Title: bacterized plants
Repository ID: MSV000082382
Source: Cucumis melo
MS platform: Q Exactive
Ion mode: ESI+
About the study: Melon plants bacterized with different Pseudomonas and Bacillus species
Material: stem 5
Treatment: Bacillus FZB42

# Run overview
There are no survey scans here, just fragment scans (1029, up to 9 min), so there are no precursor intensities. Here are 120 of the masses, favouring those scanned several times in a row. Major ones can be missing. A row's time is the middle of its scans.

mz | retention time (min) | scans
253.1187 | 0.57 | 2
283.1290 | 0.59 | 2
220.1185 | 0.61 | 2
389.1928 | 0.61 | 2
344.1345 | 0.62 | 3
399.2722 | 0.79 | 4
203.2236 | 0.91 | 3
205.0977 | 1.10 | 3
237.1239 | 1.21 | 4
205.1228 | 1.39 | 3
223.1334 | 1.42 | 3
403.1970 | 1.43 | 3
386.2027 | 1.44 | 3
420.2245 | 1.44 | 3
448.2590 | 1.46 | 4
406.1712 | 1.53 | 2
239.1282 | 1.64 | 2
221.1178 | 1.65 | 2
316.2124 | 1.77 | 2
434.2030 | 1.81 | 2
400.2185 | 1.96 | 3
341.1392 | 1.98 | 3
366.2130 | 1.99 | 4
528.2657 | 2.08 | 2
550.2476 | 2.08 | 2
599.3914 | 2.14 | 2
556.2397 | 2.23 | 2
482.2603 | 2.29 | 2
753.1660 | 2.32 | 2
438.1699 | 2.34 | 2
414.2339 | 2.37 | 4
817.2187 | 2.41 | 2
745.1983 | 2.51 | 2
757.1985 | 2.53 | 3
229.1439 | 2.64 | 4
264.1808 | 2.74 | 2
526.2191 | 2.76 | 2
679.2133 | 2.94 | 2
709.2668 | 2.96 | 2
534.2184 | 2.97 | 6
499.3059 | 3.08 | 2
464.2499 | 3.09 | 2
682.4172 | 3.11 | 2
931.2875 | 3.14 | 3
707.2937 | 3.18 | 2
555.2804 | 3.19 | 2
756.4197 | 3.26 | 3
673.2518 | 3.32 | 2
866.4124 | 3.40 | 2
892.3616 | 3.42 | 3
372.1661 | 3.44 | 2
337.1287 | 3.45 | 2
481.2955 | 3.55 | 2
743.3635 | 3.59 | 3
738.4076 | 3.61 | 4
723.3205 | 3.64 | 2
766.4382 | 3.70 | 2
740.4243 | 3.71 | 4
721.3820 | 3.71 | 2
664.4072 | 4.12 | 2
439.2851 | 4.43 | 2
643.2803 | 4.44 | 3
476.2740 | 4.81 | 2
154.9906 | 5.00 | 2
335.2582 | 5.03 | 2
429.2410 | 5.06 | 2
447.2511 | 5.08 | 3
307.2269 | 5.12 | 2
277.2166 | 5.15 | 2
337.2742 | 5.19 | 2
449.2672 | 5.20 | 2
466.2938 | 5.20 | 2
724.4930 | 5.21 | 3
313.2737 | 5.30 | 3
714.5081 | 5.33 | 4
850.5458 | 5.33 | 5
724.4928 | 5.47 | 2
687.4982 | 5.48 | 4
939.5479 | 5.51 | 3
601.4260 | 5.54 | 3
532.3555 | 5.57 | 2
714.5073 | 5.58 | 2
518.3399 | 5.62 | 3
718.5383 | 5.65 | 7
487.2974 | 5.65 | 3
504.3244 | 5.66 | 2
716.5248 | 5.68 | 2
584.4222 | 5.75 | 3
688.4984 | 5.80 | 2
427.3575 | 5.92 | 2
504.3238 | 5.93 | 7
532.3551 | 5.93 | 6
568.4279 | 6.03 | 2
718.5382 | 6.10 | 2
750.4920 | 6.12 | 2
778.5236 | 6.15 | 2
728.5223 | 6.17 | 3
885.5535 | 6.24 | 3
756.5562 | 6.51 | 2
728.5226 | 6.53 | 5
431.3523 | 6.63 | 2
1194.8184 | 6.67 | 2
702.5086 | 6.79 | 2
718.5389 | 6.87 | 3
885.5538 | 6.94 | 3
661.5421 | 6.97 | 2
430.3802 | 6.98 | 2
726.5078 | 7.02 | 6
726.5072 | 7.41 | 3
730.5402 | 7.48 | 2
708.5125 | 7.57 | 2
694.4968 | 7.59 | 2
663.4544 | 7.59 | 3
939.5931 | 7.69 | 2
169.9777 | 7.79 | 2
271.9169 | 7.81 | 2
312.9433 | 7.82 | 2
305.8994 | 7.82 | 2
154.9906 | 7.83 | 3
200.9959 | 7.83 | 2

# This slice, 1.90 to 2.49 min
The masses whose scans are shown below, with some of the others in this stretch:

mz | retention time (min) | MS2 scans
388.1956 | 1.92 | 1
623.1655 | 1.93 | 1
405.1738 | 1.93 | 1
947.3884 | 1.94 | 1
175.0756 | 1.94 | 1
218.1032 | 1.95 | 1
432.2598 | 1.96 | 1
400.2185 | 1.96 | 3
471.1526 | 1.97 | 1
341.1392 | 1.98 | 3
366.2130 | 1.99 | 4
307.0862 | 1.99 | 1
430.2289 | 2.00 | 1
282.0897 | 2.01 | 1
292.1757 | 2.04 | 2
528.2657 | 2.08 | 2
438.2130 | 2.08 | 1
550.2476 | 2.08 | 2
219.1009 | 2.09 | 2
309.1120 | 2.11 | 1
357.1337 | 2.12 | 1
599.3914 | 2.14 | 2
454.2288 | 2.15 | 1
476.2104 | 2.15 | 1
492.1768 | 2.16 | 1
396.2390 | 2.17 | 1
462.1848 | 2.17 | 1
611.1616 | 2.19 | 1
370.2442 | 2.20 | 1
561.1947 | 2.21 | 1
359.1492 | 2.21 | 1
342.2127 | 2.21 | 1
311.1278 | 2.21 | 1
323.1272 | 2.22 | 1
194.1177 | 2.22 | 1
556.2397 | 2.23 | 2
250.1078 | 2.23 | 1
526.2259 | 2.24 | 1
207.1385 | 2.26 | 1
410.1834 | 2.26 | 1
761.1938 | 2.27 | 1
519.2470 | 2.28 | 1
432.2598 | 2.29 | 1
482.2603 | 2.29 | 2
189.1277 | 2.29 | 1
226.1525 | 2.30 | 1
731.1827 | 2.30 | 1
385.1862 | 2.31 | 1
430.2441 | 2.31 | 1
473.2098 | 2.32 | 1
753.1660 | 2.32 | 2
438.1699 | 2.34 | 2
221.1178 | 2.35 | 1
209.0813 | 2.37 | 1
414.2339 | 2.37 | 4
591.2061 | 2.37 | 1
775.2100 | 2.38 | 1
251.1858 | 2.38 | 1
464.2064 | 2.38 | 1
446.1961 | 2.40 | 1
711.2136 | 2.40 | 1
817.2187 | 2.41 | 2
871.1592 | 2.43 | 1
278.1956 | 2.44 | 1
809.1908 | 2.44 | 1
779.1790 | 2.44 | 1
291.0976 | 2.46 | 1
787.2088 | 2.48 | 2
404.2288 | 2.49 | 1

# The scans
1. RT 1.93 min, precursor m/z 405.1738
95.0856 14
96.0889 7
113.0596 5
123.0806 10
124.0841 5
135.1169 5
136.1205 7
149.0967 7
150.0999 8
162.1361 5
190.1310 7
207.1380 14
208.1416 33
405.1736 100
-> By mass alone: 149.0967 C10H13O+, 135.1169 C10H15+, 123.0806 C8H11O+, 113.0596 C6H9O2+, 95.0856 C7H11+.

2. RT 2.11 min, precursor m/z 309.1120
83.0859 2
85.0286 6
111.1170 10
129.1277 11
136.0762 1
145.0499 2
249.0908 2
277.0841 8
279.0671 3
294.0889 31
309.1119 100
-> Tentative composition C19H17O4+.
Peak assignments:
- 85.0286: C4H5O2+
- 145.0499: C6H9O4+
- 249.0908: C17H13O2+ loss of C2H4O2
- 294.0889: C18H14O4+•
- 309.1119: C19H17O4+ (precursor)
Possible structures (probability):
- 2-hydroxy-1,7,8-trimethoxypyrene, COc1cc2ccc3cc(O)c(OC)c4ccc(c1OC)c2c34 as [M+H]+ 7%
- COc1cc(-c2cc(CO)cc3cc(OC)c(O)cc23)ccc1O as [M+H-H2O]+ 3%
- something else 90%

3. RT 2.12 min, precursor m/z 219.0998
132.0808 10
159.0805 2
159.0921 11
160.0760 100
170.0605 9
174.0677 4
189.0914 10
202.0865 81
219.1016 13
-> Tentative composition C11H16NaO3+. Another ion of the same compound would help confirm this. Some main peaks are unassigned, so the spectrum may be mixed.

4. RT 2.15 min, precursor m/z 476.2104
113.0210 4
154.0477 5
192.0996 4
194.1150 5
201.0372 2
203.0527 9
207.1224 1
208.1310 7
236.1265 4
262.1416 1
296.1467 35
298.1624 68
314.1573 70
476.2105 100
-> C19H35NNaO11+; most likely C19H35NO11 as [M+Na]+. No structure assigned.
Peak assignments:
- 113.0210: C3H6NaO3+
- 154.0477: C5H9NNaO3+
- 192.0996: C9H15NNaO2+
- 194.1150: C9H17NNaO2+
- 203.0527: C6H12NaO6+
- 208.1310: C10H19NNaO2+
- 236.1265: C11H19NNaO3+
- 296.1467: C13H23NNaO5+
- 298.1624: C13H25NNaO5+
- 314.1573: C13H25NNaO6+
- 476.2105: C19H35NNaO11+ (precursor)

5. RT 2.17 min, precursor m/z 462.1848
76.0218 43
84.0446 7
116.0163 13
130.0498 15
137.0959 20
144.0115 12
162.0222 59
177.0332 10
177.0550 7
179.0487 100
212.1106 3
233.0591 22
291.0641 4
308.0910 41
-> By mass alone: 137.0959 C9H13O+, 130.0498 C5H8NO3+, 84.0446 C4H6NO+.

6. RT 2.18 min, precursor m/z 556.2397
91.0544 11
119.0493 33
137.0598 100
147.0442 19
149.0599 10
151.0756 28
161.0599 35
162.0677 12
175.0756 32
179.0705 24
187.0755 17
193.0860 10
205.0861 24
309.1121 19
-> Tentatively COc1cc(C(OC2OC(CO)C(O)C(O)C2O)C(CO)Oc2ccc(C=CCO)cc2OC)ccc1O or a related isomer (C26H34O12, [M+NH4]+).
Peak assignments:
- 91.0544: C7H7+
- 119.0493: C8H7O+
- 137.0598: C8H9O2+
- 147.0442: C9H7O2+
- 149.0599: C9H9O2+
- 151.0756: C9H11O2+
- 161.0599: C10H9O2+
- 162.0677: C10H10O2+•
- 175.0756: C11H11O2+
- 179.0705: C10H11O3+
- 187.0755: C12H11O2+
- 193.0860: C11H13O3+
- 205.0861: C12H13O3+

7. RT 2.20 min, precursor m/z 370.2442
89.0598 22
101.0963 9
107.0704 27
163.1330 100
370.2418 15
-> Formula candidates: C16H36NO8+ 0.88. The first would be C16H32O8 as [M+NH4]+. Assuming C16H36NO8+: assigned ions: 163.1330 C8H19O3+, 107.0704 C4H11O3+, 101.0963 C6H13O+, 89.0598 C4H9O2+.

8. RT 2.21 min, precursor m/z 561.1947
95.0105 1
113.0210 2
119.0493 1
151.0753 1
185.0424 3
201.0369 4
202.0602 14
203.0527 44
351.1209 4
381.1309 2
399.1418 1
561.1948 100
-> Comes out with scan 6, and together they fit one molecule, C26H34O12, as [M+NH4]+ there and [M+Na]+ here. Tentatively COc1cc(C(OC2OC(CO)C(O)C(O)C2O)C(CO)Oc2ccc(C=CCO)cc2OC)ccc1O or a related isomer (C26H34O12, [M+Na]+). Likely class: Organooxygen compounds.
Peak assignments:
- 113.0210: C3H6NaO3+
- 185.0424: C6H10NaO5+
- 201.0369: C6H10NaO6+
- 202.0602: C10H11NaO3+•
- 203.0527: C6H12NaO6+
- 351.1209: C19H20NaO5+
- 381.1309: C20H22NaO6+
- 561.1948: C26H34NaO12+ (precursor)
Possible structures for C26H34O12 [M+Na]+ (probability):
- COc1cc(C(OC2OC(CO)C(O)C(O)C2O)C(CO)Oc2ccc(C=CCO)cc2OC)ccc1O 23%
- COc1ccc(C(OC2OC(CO)C(O)C(O)C2O)C(CO)Oc2ccc(C=CCO)cc2OC)cc1O 10%
- Citrusin A, COc1cc(C=CCO)ccc1OC(CO)C(O)c1ccc(OC2OC(CO)C(O)C(O)C2O)c(OC)c1 6%
- COc1cc(C(O)C(COC2OC(CO)C(O)C(O)C2O)Oc2ccc(C=CCO)cc2OC)ccc1O 5%
- something else 56%

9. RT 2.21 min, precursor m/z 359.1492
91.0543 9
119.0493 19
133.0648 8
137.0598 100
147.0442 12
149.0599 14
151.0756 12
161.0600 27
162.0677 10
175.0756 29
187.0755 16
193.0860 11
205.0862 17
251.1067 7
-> [M+H-H2O]+ of C20H24O7; best candidate, uncertain: COc1cc(C(O)C(CO)Oc2ccc(C=CCO)cc2OC)ccc1O.
Peak assignments:
- 91.0543: C7H7+
- 119.0493: C8H7O+
- 133.0648: C9H9O+
- 137.0598: C8H9O2+
- 147.0442: C9H7O2+
- 149.0599: C9H9O2+
- 151.0756: C9H11O2+
- 161.0600: C10H9O2+
- 162.0677: C10H10O2+•
- 175.0756: C11H11O2+
- 187.0755: C12H11O2+
- 193.0860: C11H13O3+
- 205.0862: C12H13O3+
- 251.1067: C17H15O2+
Possible structures for C20H24O7 [M+H-H2O]+ (probability):
- COc1cc(C(O)C(CO)Oc2ccc(C=CCO)cc2OC)ccc1O 59%
- something else 41%

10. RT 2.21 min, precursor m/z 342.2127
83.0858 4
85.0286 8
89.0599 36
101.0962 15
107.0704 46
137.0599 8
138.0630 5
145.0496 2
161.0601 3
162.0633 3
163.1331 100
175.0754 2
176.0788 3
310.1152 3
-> [M+NH4]+ of C14H28O8; probably CCCCOCCOCCOC1OC(CO)C(O)C(O)C1O or a near isomer. Likely class: Organooxygen compounds.
Peak assignments:
- 83.0858: C6H11+
- 85.0286: C4H5O2+
- 89.0599: C4H9O2+
- 101.0962: C6H13O+
- 107.0704: C4H11O3+
- 137.0599: C8H9O2+
- 163.1331: C8H19O3+

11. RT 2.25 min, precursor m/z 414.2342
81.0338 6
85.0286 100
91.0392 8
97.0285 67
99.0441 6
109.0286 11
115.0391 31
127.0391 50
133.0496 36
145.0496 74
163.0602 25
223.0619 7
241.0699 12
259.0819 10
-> C17H36NO10+; most likely C17H32O10 as [M+NH4]+. No structure assigned. Likely class: Fatty Acyls.
Peak assignments:
- 81.0338: C5H5O+
- 85.0286: C4H5O2+
- 91.0392: C3H7O3+
- 97.0285: C5H5O2+
- 99.0441: C5H7O2+
- 109.0286: C6H5O2+
- 115.0391: C5H7O3+
- 127.0391: C6H7O3+
- 133.0496: C5H9O4+
- 145.0496: C6H9O4+
- 163.0602: C6H11O5+
Possible structures for C17H32O10 [M+NH4]+ (probability):
- hexyl 6-O-pentopyranosylhexopyranoside, CCCCCCOC1OC(COC2OCC(O)C(O)C2O)C(O)C(O)C1O 42%
- 1-Hexanol arabinosylglucoside, CCCCCCOC1OC(COC2OC(CO)C(O)C2O)C(O)C(O)C1O 9%
- something else 49%

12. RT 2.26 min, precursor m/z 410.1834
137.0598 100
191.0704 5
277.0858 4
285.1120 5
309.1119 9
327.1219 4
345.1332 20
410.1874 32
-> C20H28NO8+; most likely C20H24O8 as [M+NH4]+. No structure assigned.
Peak assignments:
- 137.0598: C8H9O2+
- 191.0704: C11H11O3+
- 285.1120: C17H17O4+
- 309.1119: C19H17O4+
- 327.1219: C19H19O5+
- 345.1332: C19H21O6+
Possible structures for C20H24O8 [M+NH4]+ (probability):
- Massoniresinol, COc1cc(CC2(O)COC(c3ccc(O)c(OC)c3)C2(O)CO)ccc1O 9%
- COc1cc(C2Oc3c(OC)cc(C(O)C(O)CO)cc3C2CO)ccc1O 6%
- something else 85%

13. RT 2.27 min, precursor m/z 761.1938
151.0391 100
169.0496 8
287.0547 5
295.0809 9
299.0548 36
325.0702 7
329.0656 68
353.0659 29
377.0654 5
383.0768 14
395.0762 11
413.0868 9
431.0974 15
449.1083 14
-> C35H37O19+; most likely C35H36O19 as [M+H]+. No structure assigned. Likely class: Flavonoids.
Peak assignments:
- 151.0391: C8H7O3+
- 169.0496: C8H9O4+
- 287.0547: C15H11O6+
- 295.0809: C14H15O7+
- 299.0548: C16H11O6+
- 325.0702: C18H13O6+
- 329.0656: C17H13O7+
- 353.0659: C19H13O7+
- 377.0654: C21H13O7+
- 383.0768: C20H15O8+
- 395.0762: C21H15O8+
- 413.0868: C21H17O9+
- 431.0974: C21H19O10+
- 449.1083: C21H21O11+
Possible structures for C35H36O19 [M+H]+ (probability):
- COc1cc(C(=O)OCC2OC(OC3C(c4c(O)cc5oc(-c6ccc(O)c(O)c6)cc(=O)c5c4O)OC(CO)C(O)C3O)C(O)C(O)C2O)ccc1O (in silico) 16%
- COc1cc(C(=O)OCC2OC(Oc3cc4oc(-c5ccc(O)c(O)c5)cc(=O)c4c(O)c3C3OC(CO)C(O)C(O)C3O)C(O)C(O)C2O)ccc1O (in silico) 6%
- something else 78%

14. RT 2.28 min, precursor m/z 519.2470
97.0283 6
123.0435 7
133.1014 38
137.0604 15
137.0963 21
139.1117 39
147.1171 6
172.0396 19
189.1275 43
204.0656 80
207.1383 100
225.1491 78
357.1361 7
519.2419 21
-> By mass alone: 147.1171 C11H15+, 139.1117 C9H15O+, 137.0963 C9H13O+, 137.0604 C8H9O2+, 133.1014 C10H13+, 97.0283 C5H5O2+.

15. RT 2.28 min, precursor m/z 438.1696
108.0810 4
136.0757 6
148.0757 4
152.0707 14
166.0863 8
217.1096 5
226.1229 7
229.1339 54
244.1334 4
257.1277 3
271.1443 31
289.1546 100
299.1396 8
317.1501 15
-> Formula candidates: C20H28N3O6S+ 0.53. The first would be C20H27N3O6S as [M+H]+. Assuming C20H28N3O6S+: assigned product ions: 317.1501 C17H21N2O4+, 299.1396 C17H19N2O3+, 289.1546 C16H21N2O3+, 271.1443 C16H19N2O2+, 244.1334 C15H18NO2+, 229.1339 C14H17N2O+, 166.0863 C9H12NO2+, 152.0707 C8H10NO2+, 136.0757 C8H10NO+, 108.0810 C7H10N+.

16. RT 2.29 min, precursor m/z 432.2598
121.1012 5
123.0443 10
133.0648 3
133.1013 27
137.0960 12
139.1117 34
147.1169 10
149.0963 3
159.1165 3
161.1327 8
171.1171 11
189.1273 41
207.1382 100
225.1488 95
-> Formula candidates: C21H38NO8+ 0.85. The first would be C21H34O8 as [M+NH4]+. Assuming C21H38NO8+: assigned product ions: 225.1488 C13H21O3+, 207.1382 C13H19O2+, 189.1273 C13H17O+, 171.1171 C13H15+, 161.1327 C12H17+, 147.1169 C11H15+, 139.1117 C9H15O+, 137.0960 C9H13O+, 133.1013 C10H13+, 123.0443 C7H7O2+, 121.1012 C9H13+.

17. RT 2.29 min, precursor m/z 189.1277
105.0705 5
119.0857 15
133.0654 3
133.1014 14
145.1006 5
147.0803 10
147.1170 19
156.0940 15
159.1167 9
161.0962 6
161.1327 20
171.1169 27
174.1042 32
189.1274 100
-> Composition C13H17O+; not identified further.
Peak assignments:
- 105.0705: C8H9+ loss of C5H8O
- 119.0857: C9H11+ loss of C4H6O
- 133.0654: C9H9O+ loss of C4H8
- 133.1014: C10H13+ loss of C3H4O
- 145.1006: C11H13+ loss of C2H4O
- 147.0803: C10H11O+ loss of C3H6
- 147.1170: C11H15+ loss of C2H2O
- 156.0940: C12H12+•
- 159.1167: C12H15+ loss of CH2O
- 161.0962: C11H13O+ loss of C2H4
- 161.1327: C12H17+ loss of CO
- 171.1169: C13H15+ loss of H2O
- 174.1042: C12H14O+•
- 189.1274: C13H17O+ (precursor)

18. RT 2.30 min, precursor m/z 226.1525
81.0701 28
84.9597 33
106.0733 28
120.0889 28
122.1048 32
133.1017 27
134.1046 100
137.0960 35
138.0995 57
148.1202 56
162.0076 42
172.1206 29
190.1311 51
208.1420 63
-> Composition C13H21O3+; not identified further. The selected precursor is its M+1 isotope peak.

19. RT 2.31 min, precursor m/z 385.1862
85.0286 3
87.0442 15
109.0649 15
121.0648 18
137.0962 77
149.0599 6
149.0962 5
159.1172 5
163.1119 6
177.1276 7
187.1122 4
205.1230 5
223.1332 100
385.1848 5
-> C19H29O8+; most likely C19H28O8 as [M+H]+. No structure assigned.
Peak assignments:
- 87.0442: C4H7O2+
- 109.0649: C7H9O+
- 121.0648: C8H9O+
- 137.0962: C9H13O+
- 149.0599: C9H9O2+
- 149.0962: C10H13O+
- 159.1172: C12H15+
- 163.1119: C11H15O+
- 177.1276: C12H17O+
- 205.1230: C13H17O2+
- 223.1332: C13H19O3+
- 385.1848: C19H29O8+ (precursor)
Possible structures for C19H28O8 [M+H]+ (probability):
- CC1=CC(=O)CC(C)(C)C1C=CC(=O)COC1OC(CO)C(O)C(O)C1O (in silico) 10%
- Excoecarioside B, CC1C=CC2(O1)C(COC1OC(CO)C(O)C(O)C1O)=CC(=O)CC2(C)C 7%
- something else 83%

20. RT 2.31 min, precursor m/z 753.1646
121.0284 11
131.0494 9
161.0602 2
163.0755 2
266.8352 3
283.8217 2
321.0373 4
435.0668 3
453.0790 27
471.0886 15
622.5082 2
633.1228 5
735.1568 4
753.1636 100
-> C34H34NaO18+; most likely C34H34O18 as [M+Na]+. No structure assigned. Likely class: Flavonoids. Another ion of the same compound would help confirm this.
Peak assignments:
- 121.0284: C7H5O2+
- 131.0494: C9H7O+
- 161.0602: C10H9O2+
- 163.0755: C10H11O2+
- 321.0373: C16H10NaO6+
- 453.0790: C21H18NaO10+
- 471.0886: C21H20NaO11+
- 735.1568: C34H32NaO17+ loss of H2O
- 753.1636: C34H34NaO18+ (precursor)

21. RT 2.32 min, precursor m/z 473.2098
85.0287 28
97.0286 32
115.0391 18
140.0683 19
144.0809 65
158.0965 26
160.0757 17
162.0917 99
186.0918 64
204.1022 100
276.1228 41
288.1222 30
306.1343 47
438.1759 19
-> By mass alone: 158.0965 C11H12N+, 144.0809 C10H10N+, 115.0391 C5H7O3+, 97.0286 C5H5O2+, 85.0287 C4H5O2+.

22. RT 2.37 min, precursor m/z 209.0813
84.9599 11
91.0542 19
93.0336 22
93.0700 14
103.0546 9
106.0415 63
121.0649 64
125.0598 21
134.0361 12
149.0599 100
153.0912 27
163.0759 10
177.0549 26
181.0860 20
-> Composition C11H13O4+; not identified further.
Peak assignments:
- 91.0542: C7H7+
- 93.0336: C6H5O+
- 93.0700: C7H9+
- 103.0546: C8H7+
- 106.0415: C7H6O+•
- 121.0649: C8H9O+ loss of C3H4O3
- 125.0598: C7H9O2+ loss of C4H4O2
- 134.0361: C8H6O2+•
- 149.0599: C9H9O2+ loss of C2H4O2
- 153.0912: C9H13O2+ loss of C2O2
- 163.0759: C10H11O2+ loss of CH2O2
- 177.0549: C10H9O3+ loss of CH4O
- 181.0860: C10H13O3+ loss of CO

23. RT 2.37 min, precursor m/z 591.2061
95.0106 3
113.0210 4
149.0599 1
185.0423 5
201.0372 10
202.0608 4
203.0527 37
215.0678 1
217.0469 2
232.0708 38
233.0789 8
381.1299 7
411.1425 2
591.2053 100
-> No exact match. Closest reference: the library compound, COc1ccc(C(OC2OC(CO)C(O)C(O)C2O)C(CO)Oc2ccc(C=CCO)cc2OC)cc1O ([M+Na]+ 561.1942), shifted by +30.0106 (+CH2O). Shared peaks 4, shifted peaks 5. Likely C27H36O13, observed as [M+Na]+. Treat the relationship as a lead only.
Peak assignments:
- 113.0210: C3H6NaO3+
- 149.0599: C9H9O2+
- 185.0423: C6H10NaO5+
- 201.0372: C6H10NaO6+
- 202.0608: C10H11NaO3+•
- 203.0527: C6H12NaO6+
- 232.0708: C11H13NaO4+•
- 381.1299: C20H22NaO6+
- 411.1425: C21H24NaO7+
- 591.2053: C27H36NaO13+ (precursor)

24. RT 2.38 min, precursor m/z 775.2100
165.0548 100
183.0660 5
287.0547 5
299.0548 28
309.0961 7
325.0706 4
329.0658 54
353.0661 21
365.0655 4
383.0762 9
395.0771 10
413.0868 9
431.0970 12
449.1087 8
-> C36H39O19+; most likely C36H38O19 as [M+H]+. No structure assigned. Likely class: Flavonoids.
Peak assignments:
- 165.0548: C9H9O3+
- 183.0660: C9H11O4+
- 287.0547: C15H11O6+
- 299.0548: C16H11O6+
- 309.0961: C15H17O7+
- 325.0706: C18H13O6+
- 329.0658: C17H13O7+
- 353.0661: C19H13O7+
- 365.0655: C20H13O7+
- 383.0762: C20H15O8+
- 395.0771: C21H15O8+
- 413.0868: C21H17O9+
- 431.0970: C21H19O10+
- 449.1087: C21H21O11+

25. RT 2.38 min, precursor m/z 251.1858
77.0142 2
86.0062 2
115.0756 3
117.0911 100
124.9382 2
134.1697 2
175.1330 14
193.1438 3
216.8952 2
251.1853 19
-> Composition C12H27O5+; not identified further. Likely class: Organooxygen compounds. Possibly formed in the source.
Peak assignments:
- 117.0911: C6H13O2+
- 175.1330: C9H19O3+ loss of C3H8O2
- 251.1853: C12H27O5+ (precursor)

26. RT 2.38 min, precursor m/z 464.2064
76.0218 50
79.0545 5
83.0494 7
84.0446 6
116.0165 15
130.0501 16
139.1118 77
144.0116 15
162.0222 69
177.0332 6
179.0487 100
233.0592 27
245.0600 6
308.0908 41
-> C19H34N3O8S+; most likely C19H33N3O8S as [M+H]+. No structure assigned. Likely class: Carboxylic acids and derivatives.
Peak assignments:
- 76.0218: C2H6NS+
- 79.0545: C6H7+
- 83.0494: C5H7O+
- 84.0446: C4H6NO+
- 116.0165: C4H6NOS+
- 130.0501: C5H8NO3+
- 139.1118: C9H15O+
- 144.0116: C5H6NO2S+
- 162.0222: C5H8NO3S+
- 308.0908: C10H18N3O6S+
Possible structures for C19H33N3O8S [M+H]+ (probability):
- GSHNA, CCCCCC1OC(O)CC1SCC(NC(=O)CCC(N)C(=O)O)C(=O)NCC(=O)O 43%
- 4-hydroxynonenal glutathione, CCCCCC(O)C(CC=O)SCC(NC(=O)CCC(N)C(=O)O)C(=O)NCC(=O)O 22%
- CCCCCC(O)CC=C(O)NC(CCC(=O)NC(CS)C(=O)NCC(=O)O)C(=O)O 3%
- something else 32%

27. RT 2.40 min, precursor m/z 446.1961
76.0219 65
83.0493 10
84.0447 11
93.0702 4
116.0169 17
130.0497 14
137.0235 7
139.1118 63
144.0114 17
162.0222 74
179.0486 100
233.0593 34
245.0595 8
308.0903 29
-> Elutes with scan 26, and the two masses fit one molecule, C19H33N3O8S, as [M+H]+ there and [M+H-H2O]+ here. The ion is then C19H32N3O7S+.
Peak assignments:
- 76.0219: C2H6NS+
- 83.0493: C5H7O+
- 84.0447: C4H6NO+
- 116.0169: C4H6NOS+
- 130.0497: C5H8NO3+
- 139.1118: C9H15O+
- 144.0114: C5H6NO2S+
- 162.0222: C5H8NO3S+
- 308.0903: C10H18N3O6S+

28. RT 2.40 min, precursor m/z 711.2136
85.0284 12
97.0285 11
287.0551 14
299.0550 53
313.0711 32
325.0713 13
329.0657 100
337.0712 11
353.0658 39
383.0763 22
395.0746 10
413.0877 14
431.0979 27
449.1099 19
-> C32H39O18+; most likely C32H38O18 as [M+H]+. No structure assigned.
Peak assignments:
- 85.0284: C4H5O2+
- 97.0285: C5H5O2+
- 287.0551: C15H11O6+
- 299.0550: C16H11O6+
- 313.0711: C17H13O6+
- 325.0713: C18H13O6+
- 329.0657: C17H13O7+
- 337.0712: C19H13O6+
- 353.0658: C19H13O7+
- 383.0763: C20H15O8+
- 413.0877: C21H17O9+
- 431.0979: C21H19O10+
- 449.1099: C21H21O11+

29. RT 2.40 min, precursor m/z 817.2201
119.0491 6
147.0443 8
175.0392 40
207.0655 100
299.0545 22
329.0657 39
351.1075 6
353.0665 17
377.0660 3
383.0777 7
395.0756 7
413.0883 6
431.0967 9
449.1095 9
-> Tentatively 7-O-(6-sinapoylglucosyl)isoorientin, COc1cc(C=CC(=O)OCC2OC(Oc3cc4oc(-c5ccc(O)c(O)c5)cc(=O)c4c(O)c3C3OC(CO)C(O)C(O)C3O)C(O)C(O)C2O)cc(OC)c1O or a related isomer (C38H40O20, [M+H]+). Likely class: Flavonoids.
Peak assignments:
- 119.0491: C8H7O+
- 147.0443: C9H7O2+
- 175.0392: C10H7O3+
- 207.0655: C11H11O4+
- 299.0545: C16H11O6+
- 329.0657: C17H13O7+
- 351.1075: C17H19O8+
- 353.0665: C19H13O7+
- 383.0777: C20H15O8+
- 395.0756: C21H15O8+
- 413.0883: C21H17O9+
- 431.0967: C21H19O10+
- 449.1095: C21H21O11+
Possible structures for C38H40O20 [M+H]+ (probability):
- 7-O-(6-sinapoylglucosyl)isoorientin, COc1cc(C=CC(=O)OCC2OC(Oc3cc4oc(-c5ccc(O)c(O)c5)cc(=O)c4c(O)c3C3OC(CO)C(O)C(O)C3O)C(O)C(O)C2O)cc(OC)c1O 27%
- something else 73%

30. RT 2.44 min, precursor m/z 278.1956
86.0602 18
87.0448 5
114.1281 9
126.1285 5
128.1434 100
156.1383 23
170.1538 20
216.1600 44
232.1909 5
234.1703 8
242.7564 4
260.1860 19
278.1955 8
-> C13H28NO5+; most likely C13H27NO5 as [M+H]+. No structure assigned.
Peak assignments:
- 86.0602: C4H8NO+
- 87.0448: C4H7O2+
- 114.1281: C7H16N+
- 126.1285: C8H16N+
- 128.1434: C8H18N+
- 156.1383: C9H18NO+
- 170.1538: C10H20NO+
- 216.1600: C11H22NO3+ loss of C2H6O2
- 232.1909: C12H26NO3+ loss of CH2O2
- 234.1703: C11H24NO4+ loss of C2H4O
- 260.1860: C13H26NO4+ loss of H2O
- 278.1955: C13H28NO5+ (precursor)

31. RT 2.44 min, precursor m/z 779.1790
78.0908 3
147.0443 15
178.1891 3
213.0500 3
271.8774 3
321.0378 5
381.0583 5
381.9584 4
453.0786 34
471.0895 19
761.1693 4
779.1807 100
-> Isoorientin 2''-[p-coumaroyl-(->6)-glucoside], O=C(C=Cc1ccc(O)cc1)OCC1OC(OC2C(c3c(O)cc4oc(-c5ccc(O)c(O)c5)cc(=O)c4c3O)OC(CO)C(O)C2O)C(O)C(O)C1O or a close isomer (C36H36O18, [M+Na]+). Likely class: Flavonoids.
Peak assignments:
- 147.0443: C9H7O2+
- 321.0378: C16H10NaO6+
- 381.0583: C18H14NaO8+
- 453.0786: C21H18NaO10+
- 471.0895: C21H20NaO11+
- 761.1693: C36H34NaO17+ loss of H2O
- 779.1807: C36H36NaO18+ (precursor)
Possible structures for C36H36O18 [M+Na]+ (probability):
- Isoorientin 2''-[p-coumaroyl-(->6)-glucoside], O=C(C=Cc1ccc(O)cc1)OCC1OC(OC2C(c3c(O)cc4oc(-c5ccc(O)c(O)c5)cc(=O)c4c3O)OC(CO)C(O)C2O)C(O)C(O)C1O 24%
- something else 76%

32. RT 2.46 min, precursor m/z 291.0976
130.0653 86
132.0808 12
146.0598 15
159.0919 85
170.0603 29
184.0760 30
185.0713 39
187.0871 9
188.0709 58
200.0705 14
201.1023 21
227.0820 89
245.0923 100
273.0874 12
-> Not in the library, but it fragments like 3-hydroxypropionyl tryptophan (O=C(CCO)NC(Cc1c[nH]c2ccccc12)C(=O)O) offset by +13.9793 = +O -H2. 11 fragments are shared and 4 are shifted. Likely C14H14N2O5, observed as [M+H]+. The link is tentative.
Peak assignments:
- 130.0653: C9H8N+
- 132.0808: C9H10N+
- 146.0598: C9H8NO+
- 159.0919: C10H11N2+
- 170.0603: C11H8NO+
- 184.0760: C12H10NO+
- 187.0871: C11H11N2O+
- 188.0709: C11H10NO2+
- 227.0820: C13H11N2O2+ loss of CH2O2 + H2O
- 245.0923: C13H13N2O3+ loss of CH2O2
- 273.0874: C14H13N2O4+ loss of H2O

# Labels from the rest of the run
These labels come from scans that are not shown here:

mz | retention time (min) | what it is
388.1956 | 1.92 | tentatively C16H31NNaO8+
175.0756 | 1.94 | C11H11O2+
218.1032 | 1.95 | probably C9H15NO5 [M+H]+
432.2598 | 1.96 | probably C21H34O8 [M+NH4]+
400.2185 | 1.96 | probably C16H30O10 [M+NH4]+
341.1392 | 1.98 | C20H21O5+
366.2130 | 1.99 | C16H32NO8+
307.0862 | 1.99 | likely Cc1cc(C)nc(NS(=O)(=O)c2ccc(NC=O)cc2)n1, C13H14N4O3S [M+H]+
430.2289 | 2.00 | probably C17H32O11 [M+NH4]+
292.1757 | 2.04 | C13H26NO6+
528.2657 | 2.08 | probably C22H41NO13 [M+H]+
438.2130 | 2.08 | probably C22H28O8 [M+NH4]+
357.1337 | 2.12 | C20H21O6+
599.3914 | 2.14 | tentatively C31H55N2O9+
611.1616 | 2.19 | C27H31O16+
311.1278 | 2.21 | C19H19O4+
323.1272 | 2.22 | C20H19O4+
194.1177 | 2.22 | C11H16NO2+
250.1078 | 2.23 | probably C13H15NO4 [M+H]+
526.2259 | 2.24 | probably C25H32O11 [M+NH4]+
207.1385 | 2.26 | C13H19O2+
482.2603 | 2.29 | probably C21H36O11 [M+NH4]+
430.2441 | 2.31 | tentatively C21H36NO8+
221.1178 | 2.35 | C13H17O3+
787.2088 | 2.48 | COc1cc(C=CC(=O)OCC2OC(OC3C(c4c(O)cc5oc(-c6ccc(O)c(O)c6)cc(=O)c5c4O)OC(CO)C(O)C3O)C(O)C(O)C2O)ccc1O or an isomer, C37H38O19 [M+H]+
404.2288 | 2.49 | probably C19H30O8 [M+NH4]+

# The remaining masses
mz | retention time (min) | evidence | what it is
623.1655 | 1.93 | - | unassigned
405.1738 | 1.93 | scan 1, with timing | probably [M+Na]+ of the molecule that gives 400.2185 (C16H30O10)
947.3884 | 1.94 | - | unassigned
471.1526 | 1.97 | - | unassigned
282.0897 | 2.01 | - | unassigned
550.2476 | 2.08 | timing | probably [M+Na]+ of the molecule that gives 528.2657 (C22H41NO13)
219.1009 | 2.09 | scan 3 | tentatively C11H16NaO3+ (the spectrum may be mixed)
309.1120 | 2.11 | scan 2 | tentatively C19H17O4+
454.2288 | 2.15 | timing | probably [M+H]+ of the molecule that gives 476.2104 (C19H35NO11)
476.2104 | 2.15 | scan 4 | probably C19H35NO11 [M+Na]+
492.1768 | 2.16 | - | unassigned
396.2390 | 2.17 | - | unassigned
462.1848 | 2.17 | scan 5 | unassigned
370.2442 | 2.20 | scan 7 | unassigned
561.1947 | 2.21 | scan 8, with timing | probably [M+Na]+ of the molecule that gives 556.2397 (C26H34O12)
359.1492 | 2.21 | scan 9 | tentatively COc1cc(C(O)C(CO)Oc2ccc(C=CCO)cc2OC)ccc1O, C20H24O7 [M+H-H2O]+
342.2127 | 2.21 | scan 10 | likely CCCCOCCOCCOC1OC(CO)C(O)C(O)C1O or an isomer, C14H28O8 [M+NH4]+, usually a lab contaminant
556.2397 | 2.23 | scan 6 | tentatively COc1cc(C(OC2OC(CO)C(O)C(O)C2O)C(CO)Oc2ccc(C=CCO)cc2OC)ccc1O or an isomer, C26H34O12 [M+NH4]+
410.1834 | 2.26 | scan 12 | probably C20H24O8 [M+NH4]+
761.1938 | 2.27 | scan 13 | probably C35H36O19 [M+H]+
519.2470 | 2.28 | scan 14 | unassigned
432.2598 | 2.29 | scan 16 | unassigned
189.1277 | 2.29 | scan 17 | C13H17O+
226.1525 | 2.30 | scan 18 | perhaps an isotope peak of C13H21O3+
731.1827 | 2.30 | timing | probably [M+H]+ of the molecule that gives 753.1660 (C34H34O18)
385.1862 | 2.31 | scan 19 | probably C19H28O8 [M+H]+
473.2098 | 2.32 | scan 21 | unassigned
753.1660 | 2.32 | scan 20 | probably C34H34O18 [M+Na]+
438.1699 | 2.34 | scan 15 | unassigned
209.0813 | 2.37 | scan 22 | C11H13O4+
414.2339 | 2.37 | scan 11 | probably C17H32O10 [M+NH4]+
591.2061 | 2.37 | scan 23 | probably C27H36O13 [M+Na]+
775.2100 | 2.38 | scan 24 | probably C36H38O19 [M+H]+
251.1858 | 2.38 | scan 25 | C12H27O5+
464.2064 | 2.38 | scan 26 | probably C19H33N3O8S [M+H]+
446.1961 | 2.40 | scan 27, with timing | probably [M+H-H2O]+ of the molecule that gives 464.2064 (C19H33N3O8S)
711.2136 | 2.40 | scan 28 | probably C32H38O18 [M+H]+
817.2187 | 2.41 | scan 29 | tentatively 7-O-(6-sinapoylglucosyl)isoorientin or an isomer, C38H40O20 [M+H]+
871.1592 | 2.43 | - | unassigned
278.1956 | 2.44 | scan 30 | probably C13H27NO5 [M+H]+
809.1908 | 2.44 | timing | probably [M+Na]+ of the molecule that gives 787.2088 (C37H38O19)
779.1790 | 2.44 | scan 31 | Isoorientin 2''-[p-coumaroyl-(->6)-glucoside] or an isomer, C36H36O18 [M+Na]+
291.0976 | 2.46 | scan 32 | probably C14H14N2O5 [M+H]+

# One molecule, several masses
- At 1.96 min, 2 masses probably come from one molecule, C16H30O10: 400.2185 [M+NH4]+ and 405.1738 [M+Na]+.
- At 2.08 min, 2 masses probably come from one molecule, C22H41NO13: 528.2657 [M+H]+ and 550.2476 [M+Na]+.
- At 2.15 min, 2 masses probably come from one molecule, C19H35NO11: 476.2104 [M+Na]+ and 454.2288 [M+H]+.
- At 2.23 min, 2 masses probably come from one molecule, tentatively COc1cc(C(OC2OC(CO)C(O)C(O)C2O)C(CO)Oc2ccc(C=CCO)cc2OC)ccc1O or an isomer (C26H34O12): 556.2397 [M+NH4]+ and 561.1947 [M+Na]+.
- At 2.32 min, 2 masses probably come from one molecule, C34H34O18: 753.1660 [M+Na]+ and 731.1827 [M+H]+.
- At 2.38 min, 2 masses probably come from one molecule, C19H33N3O8S: 464.2064 [M+H]+ and 446.1961 [M+H-H2O]+.
- At 2.48 min, 2 masses probably come from one molecule, COc1cc(C=CC(=O)OCC2OC(OC3C(c4c(O)cc5oc(-c6ccc(O)c(O)c6)cc(=O)c5c4O)OC(CO)C(O)C3O)C(O)C(O)C2O)ccc1O or an isomer (C37H38O19): 787.2088 [M+H]+ and 809.1908 [M+Na]+.